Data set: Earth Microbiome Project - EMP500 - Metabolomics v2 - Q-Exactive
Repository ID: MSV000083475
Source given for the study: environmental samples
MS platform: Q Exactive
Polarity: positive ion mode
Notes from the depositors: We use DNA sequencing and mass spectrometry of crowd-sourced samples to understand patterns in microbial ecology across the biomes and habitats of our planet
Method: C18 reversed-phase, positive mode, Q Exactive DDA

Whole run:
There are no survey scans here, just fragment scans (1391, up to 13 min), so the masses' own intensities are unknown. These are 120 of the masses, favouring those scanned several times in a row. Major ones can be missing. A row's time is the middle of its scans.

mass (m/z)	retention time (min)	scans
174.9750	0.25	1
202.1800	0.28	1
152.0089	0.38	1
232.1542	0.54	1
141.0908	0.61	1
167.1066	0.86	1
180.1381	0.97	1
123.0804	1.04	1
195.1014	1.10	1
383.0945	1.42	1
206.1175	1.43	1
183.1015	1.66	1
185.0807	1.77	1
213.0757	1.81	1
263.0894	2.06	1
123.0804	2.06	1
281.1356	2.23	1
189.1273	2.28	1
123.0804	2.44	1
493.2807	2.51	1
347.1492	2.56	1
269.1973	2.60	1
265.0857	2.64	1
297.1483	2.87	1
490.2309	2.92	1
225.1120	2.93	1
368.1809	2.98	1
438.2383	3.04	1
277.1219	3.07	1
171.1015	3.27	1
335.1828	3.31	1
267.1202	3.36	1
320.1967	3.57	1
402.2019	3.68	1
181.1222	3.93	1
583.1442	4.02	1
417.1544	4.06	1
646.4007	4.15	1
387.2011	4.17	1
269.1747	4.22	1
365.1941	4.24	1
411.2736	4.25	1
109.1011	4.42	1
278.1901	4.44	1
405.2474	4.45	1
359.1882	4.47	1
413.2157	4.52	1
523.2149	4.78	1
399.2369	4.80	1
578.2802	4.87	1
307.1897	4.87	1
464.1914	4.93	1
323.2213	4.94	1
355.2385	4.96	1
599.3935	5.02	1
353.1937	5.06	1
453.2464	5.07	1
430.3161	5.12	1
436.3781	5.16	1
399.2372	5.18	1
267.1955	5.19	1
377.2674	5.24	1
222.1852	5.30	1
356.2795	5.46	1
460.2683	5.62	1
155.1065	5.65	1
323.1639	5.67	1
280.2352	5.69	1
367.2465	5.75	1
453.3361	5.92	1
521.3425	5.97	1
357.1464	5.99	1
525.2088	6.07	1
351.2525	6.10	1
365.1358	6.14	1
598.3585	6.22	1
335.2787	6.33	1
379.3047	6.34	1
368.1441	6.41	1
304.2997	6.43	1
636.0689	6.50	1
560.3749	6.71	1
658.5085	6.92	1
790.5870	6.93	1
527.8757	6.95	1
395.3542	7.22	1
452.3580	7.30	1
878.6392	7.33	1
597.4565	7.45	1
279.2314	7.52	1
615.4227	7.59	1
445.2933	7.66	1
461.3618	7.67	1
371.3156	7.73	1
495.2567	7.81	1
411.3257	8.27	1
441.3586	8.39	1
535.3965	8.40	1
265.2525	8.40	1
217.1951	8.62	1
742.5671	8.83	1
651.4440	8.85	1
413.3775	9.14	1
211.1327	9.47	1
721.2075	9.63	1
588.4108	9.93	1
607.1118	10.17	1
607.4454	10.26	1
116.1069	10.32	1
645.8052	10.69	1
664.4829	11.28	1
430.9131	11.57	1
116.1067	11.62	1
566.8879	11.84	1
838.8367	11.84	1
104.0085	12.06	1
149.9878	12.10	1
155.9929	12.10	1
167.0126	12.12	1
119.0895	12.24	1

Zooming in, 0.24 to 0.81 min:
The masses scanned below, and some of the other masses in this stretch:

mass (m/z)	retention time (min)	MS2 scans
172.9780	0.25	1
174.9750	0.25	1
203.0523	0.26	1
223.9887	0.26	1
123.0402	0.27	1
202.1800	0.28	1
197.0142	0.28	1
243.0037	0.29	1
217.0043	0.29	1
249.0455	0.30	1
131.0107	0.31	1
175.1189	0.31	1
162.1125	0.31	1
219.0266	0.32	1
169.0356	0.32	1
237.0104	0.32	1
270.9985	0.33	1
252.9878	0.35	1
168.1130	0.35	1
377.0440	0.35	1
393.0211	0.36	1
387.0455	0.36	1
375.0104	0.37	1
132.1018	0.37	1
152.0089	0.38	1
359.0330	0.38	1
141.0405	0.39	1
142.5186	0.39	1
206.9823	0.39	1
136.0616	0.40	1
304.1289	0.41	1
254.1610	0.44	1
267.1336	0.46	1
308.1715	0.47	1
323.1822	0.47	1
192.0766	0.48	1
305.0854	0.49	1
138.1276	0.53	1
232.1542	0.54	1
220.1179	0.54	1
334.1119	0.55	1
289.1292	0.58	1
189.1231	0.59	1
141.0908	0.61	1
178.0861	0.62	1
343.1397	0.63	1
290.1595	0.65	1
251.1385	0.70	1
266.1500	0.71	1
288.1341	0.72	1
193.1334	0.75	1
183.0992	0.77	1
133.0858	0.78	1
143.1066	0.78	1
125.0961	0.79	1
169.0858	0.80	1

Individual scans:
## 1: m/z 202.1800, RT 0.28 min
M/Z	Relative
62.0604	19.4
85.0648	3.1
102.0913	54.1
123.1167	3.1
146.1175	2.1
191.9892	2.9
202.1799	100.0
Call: Neutral formula C11H23NO2 ([M+H]+); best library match 4-Hydroxy-1-(2-hydroxyethyl)-2,2,6,6-tetramethylpiperidine, SMILES CC1(C)CC(O)CC(C)(C)N1CCO.
Fragment ions:
202.1799 = precursor
146.1175 = C7H16NO2+ (loss of C4H8)
123.1167 = C9H15+
102.0913 = C5H12NO+
85.0648 = C5H9O+
62.0604 = C2H8NO+

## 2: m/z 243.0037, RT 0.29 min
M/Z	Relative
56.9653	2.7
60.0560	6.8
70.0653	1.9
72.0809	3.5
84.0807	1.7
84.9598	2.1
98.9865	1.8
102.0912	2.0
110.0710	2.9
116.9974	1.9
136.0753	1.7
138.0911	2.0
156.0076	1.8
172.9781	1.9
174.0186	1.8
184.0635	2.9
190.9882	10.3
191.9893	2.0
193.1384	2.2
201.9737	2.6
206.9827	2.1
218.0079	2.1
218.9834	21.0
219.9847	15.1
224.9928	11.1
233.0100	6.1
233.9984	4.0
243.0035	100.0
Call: Neutral losses: H2O to 224.9928, 2 H2O to 206.9827.

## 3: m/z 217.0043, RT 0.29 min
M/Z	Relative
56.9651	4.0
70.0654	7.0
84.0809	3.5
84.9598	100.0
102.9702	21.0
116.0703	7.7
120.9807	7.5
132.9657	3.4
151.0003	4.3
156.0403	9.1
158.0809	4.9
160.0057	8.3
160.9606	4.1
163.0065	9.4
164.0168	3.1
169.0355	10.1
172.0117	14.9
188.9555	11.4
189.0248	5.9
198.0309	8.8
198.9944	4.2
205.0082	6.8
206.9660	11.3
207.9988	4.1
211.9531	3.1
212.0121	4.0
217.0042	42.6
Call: No annotation.

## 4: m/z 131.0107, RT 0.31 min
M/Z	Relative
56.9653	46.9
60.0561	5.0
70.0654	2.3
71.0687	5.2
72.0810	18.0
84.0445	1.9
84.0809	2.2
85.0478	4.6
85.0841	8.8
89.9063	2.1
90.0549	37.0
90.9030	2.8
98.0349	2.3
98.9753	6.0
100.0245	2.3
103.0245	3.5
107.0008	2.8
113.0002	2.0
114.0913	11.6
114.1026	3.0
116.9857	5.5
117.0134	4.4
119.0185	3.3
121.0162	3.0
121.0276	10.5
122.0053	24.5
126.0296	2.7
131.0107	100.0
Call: Unassigned.

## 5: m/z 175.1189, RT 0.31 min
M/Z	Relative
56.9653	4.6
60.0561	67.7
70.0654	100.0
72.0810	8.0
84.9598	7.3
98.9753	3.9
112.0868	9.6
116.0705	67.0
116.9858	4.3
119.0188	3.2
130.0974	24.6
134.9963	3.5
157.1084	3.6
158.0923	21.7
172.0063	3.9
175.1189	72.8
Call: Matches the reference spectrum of Arginine. Formula C6H14N4O2, ion [M+H]+, structure N=C(N)NCCCC(N)C(=O)O. Belongs to Carboxylic acids and derivatives.
Fragment ions:
175.1189 = precursor
158.0923 = C6H12N3O2+ (loss of NH3)
157.1084 = C6H13N4O+ (loss of H2O)
130.0974 = C5H12N3O+ (loss of CH3NO)
116.0705 = C5H10NO2+ from *CCCC(N)C(=O)O
112.0868 = C5H10N3+ (loss of CH5NO2)
72.0810 = C4H10N+
70.0654 = C4H8N+

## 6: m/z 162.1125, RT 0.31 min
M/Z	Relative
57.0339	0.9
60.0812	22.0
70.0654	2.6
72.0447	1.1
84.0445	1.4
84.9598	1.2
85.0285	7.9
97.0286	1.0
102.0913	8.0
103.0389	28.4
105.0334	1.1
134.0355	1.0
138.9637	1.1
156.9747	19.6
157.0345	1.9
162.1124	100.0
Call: The ion is C7H16NO3+. (p = 1.00).
Fragment ions:
162.1124 = precursor
103.0389 = C4H7O3+ (loss of C3H9N)
102.0913 = C5H12NO+ (loss of C2H4O2)
85.0285 = C4H5O2+
84.0445 = C4H6NO+
70.0654 = C4H8N+ (loss of C3H8O3)
60.0812 = C3H10N+

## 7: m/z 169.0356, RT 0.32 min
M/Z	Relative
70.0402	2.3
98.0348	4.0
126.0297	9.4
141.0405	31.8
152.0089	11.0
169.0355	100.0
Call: C5H4N4O3, seen as [M+H]+. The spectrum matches Uric acid, O=c1[nH]c(=O)c2[nH]c(=O)[nH]c2[nH]1 (MSI level 2). Belongs to Organoheterocyclic compounds / Imidazopyrimidines.
Fragment ions:
169.0355 = precursor
141.0405 = C4H5N4O2+ (loss of CO)
126.0297 = C4H4N3O2+ (loss of HNCO)
98.0348 = C3H4N3O+ (loss of C2HNO2)

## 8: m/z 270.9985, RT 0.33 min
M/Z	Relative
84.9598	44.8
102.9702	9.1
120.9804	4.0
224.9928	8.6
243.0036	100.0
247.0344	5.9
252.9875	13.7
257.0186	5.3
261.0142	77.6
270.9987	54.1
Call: Reads as calcium adduct ion (CaC6H7N4O6+). (p = 0.55)

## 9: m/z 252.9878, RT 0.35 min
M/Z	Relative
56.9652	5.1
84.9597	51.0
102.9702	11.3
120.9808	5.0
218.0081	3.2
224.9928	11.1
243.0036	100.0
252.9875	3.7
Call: Reads as calcium adduct ion (CaC6H5N4O5+). (p = 0.62)

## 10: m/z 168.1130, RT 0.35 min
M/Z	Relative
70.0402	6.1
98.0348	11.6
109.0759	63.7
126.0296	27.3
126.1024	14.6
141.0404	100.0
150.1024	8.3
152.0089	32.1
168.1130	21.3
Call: The ion is C8H14N3O+. This scan alone may not settle the call. Much of the strong signal is not assigned to this ion.

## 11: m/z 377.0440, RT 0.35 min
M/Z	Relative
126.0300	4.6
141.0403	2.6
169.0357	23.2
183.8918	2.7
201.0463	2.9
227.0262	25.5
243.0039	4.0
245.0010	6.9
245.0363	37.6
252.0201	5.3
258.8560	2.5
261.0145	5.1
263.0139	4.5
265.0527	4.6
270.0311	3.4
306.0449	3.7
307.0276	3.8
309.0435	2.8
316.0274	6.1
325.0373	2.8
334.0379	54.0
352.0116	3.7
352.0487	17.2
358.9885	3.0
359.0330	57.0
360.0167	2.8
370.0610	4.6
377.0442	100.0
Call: Neutral losses: H2O to 359.0330, HNCO to 334.0379, C5H8O4 to 245.0010.

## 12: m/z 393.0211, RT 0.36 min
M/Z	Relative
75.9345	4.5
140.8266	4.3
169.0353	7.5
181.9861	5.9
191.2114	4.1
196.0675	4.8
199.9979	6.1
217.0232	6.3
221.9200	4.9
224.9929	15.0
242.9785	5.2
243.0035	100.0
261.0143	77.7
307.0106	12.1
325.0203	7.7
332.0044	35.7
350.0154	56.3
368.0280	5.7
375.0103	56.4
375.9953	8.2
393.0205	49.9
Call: Reads as metal adduct ion. (p = 0.58)

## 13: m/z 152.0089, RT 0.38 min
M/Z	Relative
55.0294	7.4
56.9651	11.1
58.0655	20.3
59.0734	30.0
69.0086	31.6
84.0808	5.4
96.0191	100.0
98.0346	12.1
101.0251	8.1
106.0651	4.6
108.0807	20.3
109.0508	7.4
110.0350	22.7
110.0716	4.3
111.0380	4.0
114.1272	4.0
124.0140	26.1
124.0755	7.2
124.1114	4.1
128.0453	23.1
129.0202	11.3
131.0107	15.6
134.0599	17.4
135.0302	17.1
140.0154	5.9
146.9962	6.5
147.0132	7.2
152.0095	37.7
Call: Elutes with scan 7, and the two masses fit one molecule, C5H4N4O3, as [M+H]+ there and [M+H-NH3]+ here. The ion is then C5H2N3O3+.

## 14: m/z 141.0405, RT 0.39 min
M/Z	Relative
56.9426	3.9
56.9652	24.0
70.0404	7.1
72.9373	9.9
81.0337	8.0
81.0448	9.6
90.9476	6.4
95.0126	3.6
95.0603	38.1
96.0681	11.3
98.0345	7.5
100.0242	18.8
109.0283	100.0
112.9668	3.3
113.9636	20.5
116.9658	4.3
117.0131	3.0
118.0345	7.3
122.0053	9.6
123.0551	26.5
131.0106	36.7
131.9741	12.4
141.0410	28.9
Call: The ion is C4H5N4O2+. May be an in-source fragment.

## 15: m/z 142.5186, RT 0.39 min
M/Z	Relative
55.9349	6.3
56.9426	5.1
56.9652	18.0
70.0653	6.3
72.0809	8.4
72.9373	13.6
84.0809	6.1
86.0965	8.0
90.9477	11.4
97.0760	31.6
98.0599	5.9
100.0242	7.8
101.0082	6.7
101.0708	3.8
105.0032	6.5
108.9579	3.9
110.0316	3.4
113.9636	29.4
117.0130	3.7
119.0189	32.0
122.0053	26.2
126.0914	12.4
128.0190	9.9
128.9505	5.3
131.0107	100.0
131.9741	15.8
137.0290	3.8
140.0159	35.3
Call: No confident match or formula.

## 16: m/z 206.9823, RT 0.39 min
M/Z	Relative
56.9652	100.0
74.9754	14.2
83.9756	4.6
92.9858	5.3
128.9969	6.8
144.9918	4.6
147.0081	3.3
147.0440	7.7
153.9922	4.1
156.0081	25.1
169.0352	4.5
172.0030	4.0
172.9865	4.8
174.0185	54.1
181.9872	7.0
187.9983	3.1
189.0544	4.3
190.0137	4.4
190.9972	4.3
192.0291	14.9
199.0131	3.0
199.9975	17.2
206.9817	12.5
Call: Reads as calcium adduct ion (CaC5H3N4O3+). (p = 0.68)

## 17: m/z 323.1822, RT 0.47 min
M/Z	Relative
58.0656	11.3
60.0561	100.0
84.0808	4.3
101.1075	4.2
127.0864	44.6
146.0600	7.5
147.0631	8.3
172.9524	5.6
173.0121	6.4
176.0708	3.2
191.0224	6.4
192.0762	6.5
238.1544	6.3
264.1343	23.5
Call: Best ion formula, uncertain: C14H23N6O3+. (p = 0.58).
Fragment ions:
264.1343 = C13H18N3O3+ (loss of CH5N3)
238.1544 = C12H20N3O2+ (loss of C2H3N3O)
192.0762 = C9H10N3O2+
146.0600 = C9H8NO+
127.0864 = C6H11N2O+
101.1075 = C5H13N2+
84.0808 = C5H10N+
58.0656 = C3H8N+

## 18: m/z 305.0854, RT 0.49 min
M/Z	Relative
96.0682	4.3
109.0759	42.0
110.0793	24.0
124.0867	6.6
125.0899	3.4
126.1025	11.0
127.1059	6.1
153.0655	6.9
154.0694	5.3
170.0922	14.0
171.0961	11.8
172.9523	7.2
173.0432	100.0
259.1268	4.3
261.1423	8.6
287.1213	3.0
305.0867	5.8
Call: Neutral losses: C5H8O4 to 173.0432. Fragments with one fitting formula: 170.0922 C7H12N3O2+, 153.0655 C7H9N2O2+, 126.1025 C6H12N3+, 124.0867 C6H10N3+, 109.0759 C6H9N2+.

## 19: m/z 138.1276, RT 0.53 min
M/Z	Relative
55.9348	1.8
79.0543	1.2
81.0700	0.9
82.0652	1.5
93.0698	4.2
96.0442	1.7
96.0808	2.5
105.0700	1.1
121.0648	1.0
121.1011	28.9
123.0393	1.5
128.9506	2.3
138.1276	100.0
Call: The ion is C9H16N+. (p = 0.99).
Fragment ions:
138.1276 = precursor
121.1011 = C9H13+ (loss of NH3)
96.0808 = C6H10N+ (loss of C3H6)
93.0698 = C7H9+ (loss of C2H7N)
82.0652 = C5H8N+ (loss of C4H8)
79.0543 = C6H7+ (loss of C3H9N)

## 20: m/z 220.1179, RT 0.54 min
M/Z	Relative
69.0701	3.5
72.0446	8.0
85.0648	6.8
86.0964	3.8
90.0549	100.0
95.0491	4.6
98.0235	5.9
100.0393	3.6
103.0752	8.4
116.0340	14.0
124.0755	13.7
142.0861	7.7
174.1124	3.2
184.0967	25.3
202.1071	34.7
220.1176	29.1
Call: Putatively pantothenic acid (C9H17NO5, [M+H]+): CC(C)(CO)C(O)C(=O)NCCC(=O)O.
Fragment ions:
220.1176 = precursor
202.1071 = C9H16NO4+ (loss of H2O)
184.0967 = C9H14NO3+ (loss of 2 H2O)
174.1124 = C8H16NO3+ (loss of CH2O2)
142.0861 = C7H12NO2+ (loss of C2H6O3)
124.0755 = C7H10NO+
116.0340 = C4H6NO3+ from *C(=O)NCCC(=O)O
103.0752 = C5H11O2+ from *C(O)C(C)(C)CO
100.0393 = C4H6NO2+
98.0235 = C4H4NO2+
95.0491 = C6H7O+
90.0549 = C3H8NO2+
86.0964 = C5H12N+
85.0648 = C5H9O+
72.0446 = C3H6NO+
69.0701 = C5H9+

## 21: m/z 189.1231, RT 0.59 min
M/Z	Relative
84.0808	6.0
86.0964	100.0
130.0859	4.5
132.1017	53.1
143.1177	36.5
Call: Ion C8H17N2O3+, likely [M+H]+ of C8H16N2O3; structure open. (p = 0.97).
Candidates for C8H16N2O3 [M+H]+, with the chance of each:
Gly-Ile, CCC(C)C(NC(=O)CN)C(=O)O: 15%
Gly-Leu, CC(C)CC(NC(=O)CN)C(=O)O: 12%
something else: 73%
Fragment ions:
143.1177 = C7H15N2O+ (loss of CH2O2)
132.1017 = C6H14NO2+ (loss of C2H3NO)
130.0859 = C6H12NO2+ (loss of C2H5NO)
86.0964 = C5H12N+
84.0808 = C5H10N+

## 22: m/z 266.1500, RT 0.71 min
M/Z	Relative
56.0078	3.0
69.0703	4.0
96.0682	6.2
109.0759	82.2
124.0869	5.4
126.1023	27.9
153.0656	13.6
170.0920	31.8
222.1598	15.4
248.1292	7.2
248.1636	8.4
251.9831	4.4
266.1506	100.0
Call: Best ion formula, uncertain: C13H20N3O3+. This ion alone may not settle the call. (p = 0.59).
Fragment ions:
266.1506 = precursor
222.1598 = C12H20N3O+ (loss of CO2)
170.0920 = C7H12N3O2+ (loss of C6H8O)
153.0656 = C7H9N2O2+
126.1023 = C6H12N3+
124.0869 = C6H10N3+
109.0759 = C6H9N2+
69.0703 = C5H9+

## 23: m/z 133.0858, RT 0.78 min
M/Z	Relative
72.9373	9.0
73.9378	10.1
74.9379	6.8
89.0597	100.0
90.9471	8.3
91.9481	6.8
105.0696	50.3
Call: Ion C6H13O3+, likely [M+H]+ of C6H12O3; structure open. (p = 0.86).
Candidates, with the chance of each:
Paraldehyde, CC1OC(C)OC(C)O1 as [M+H]+: 38%
9-Crown-3, C1COCCOCCO1 as [M+H]+: 12%
Triethylene glycol, OCCOCCOCCO as [M+H-H2O]+: 7%
something else: 43%
Fragment ions:
89.0597 = C4H9O2+ (loss of C2H4O)

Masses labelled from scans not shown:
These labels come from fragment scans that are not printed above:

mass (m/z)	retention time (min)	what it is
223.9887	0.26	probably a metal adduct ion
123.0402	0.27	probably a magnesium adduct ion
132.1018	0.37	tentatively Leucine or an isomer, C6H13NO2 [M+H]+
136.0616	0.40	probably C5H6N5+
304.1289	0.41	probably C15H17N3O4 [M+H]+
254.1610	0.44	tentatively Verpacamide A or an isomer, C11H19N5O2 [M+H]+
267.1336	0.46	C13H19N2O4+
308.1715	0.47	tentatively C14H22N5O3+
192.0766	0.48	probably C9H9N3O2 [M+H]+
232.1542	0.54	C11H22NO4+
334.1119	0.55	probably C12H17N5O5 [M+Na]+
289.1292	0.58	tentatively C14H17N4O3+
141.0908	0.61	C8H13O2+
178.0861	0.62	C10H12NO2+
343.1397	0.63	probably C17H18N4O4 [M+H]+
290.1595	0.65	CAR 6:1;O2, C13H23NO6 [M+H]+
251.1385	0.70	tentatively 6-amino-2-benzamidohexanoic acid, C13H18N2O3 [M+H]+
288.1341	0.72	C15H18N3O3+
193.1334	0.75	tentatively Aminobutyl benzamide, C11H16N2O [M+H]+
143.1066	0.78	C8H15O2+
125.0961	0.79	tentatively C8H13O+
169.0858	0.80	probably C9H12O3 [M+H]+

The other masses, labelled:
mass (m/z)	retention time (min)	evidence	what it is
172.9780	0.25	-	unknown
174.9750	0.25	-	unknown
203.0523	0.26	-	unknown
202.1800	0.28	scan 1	putatively 4-Hydroxy-1-(2-hydroxyethyl)-2,2,6,6-tetramethylpiperidine, C11H23NO2 [M+H]+, usually a lab contaminant
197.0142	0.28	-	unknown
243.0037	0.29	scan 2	unknown
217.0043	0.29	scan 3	unknown
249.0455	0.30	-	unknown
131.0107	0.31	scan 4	unknown
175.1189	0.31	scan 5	putatively Arginine, C6H14N4O2 [M+H]+
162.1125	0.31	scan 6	C7H16NO3+
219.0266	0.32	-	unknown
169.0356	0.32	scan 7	putatively Uric acid, C5H4N4O3 [M+H]+
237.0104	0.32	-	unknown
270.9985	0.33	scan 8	probably a calcium adduct ion
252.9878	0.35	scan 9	probably a calcium adduct ion
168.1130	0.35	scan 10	probably C8H14N3O+ (the spectrum may be mixed)
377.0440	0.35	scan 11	unknown
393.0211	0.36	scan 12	probably a metal adduct ion
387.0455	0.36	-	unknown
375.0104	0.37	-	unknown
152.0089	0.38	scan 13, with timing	probably [M+H-NH3]+ of the molecule that gives 169.0356 (putatively Uric acid)
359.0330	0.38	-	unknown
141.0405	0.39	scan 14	probably C4H5N4O2+
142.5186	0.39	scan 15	unknown
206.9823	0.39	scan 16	probably a calcium adduct ion
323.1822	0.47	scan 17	tentatively C14H23N6O3+
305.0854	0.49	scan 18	unknown
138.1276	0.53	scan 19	C9H16N+
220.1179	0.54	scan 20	putatively pantothenic acid, C9H17NO5 [M+H]+
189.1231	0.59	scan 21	probably C8H16N2O3 [M+H]+
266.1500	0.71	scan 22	tentatively C13H20N3O3+
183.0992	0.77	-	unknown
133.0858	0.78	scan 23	probably C6H12O3 [M+H]+

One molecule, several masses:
- At 0.32 min, 2 masses probably come from one molecule, putatively Uric acid (C5H4N4O3): 169.0356 [M+H]+ and 152.0089 [M+H-NH3]+.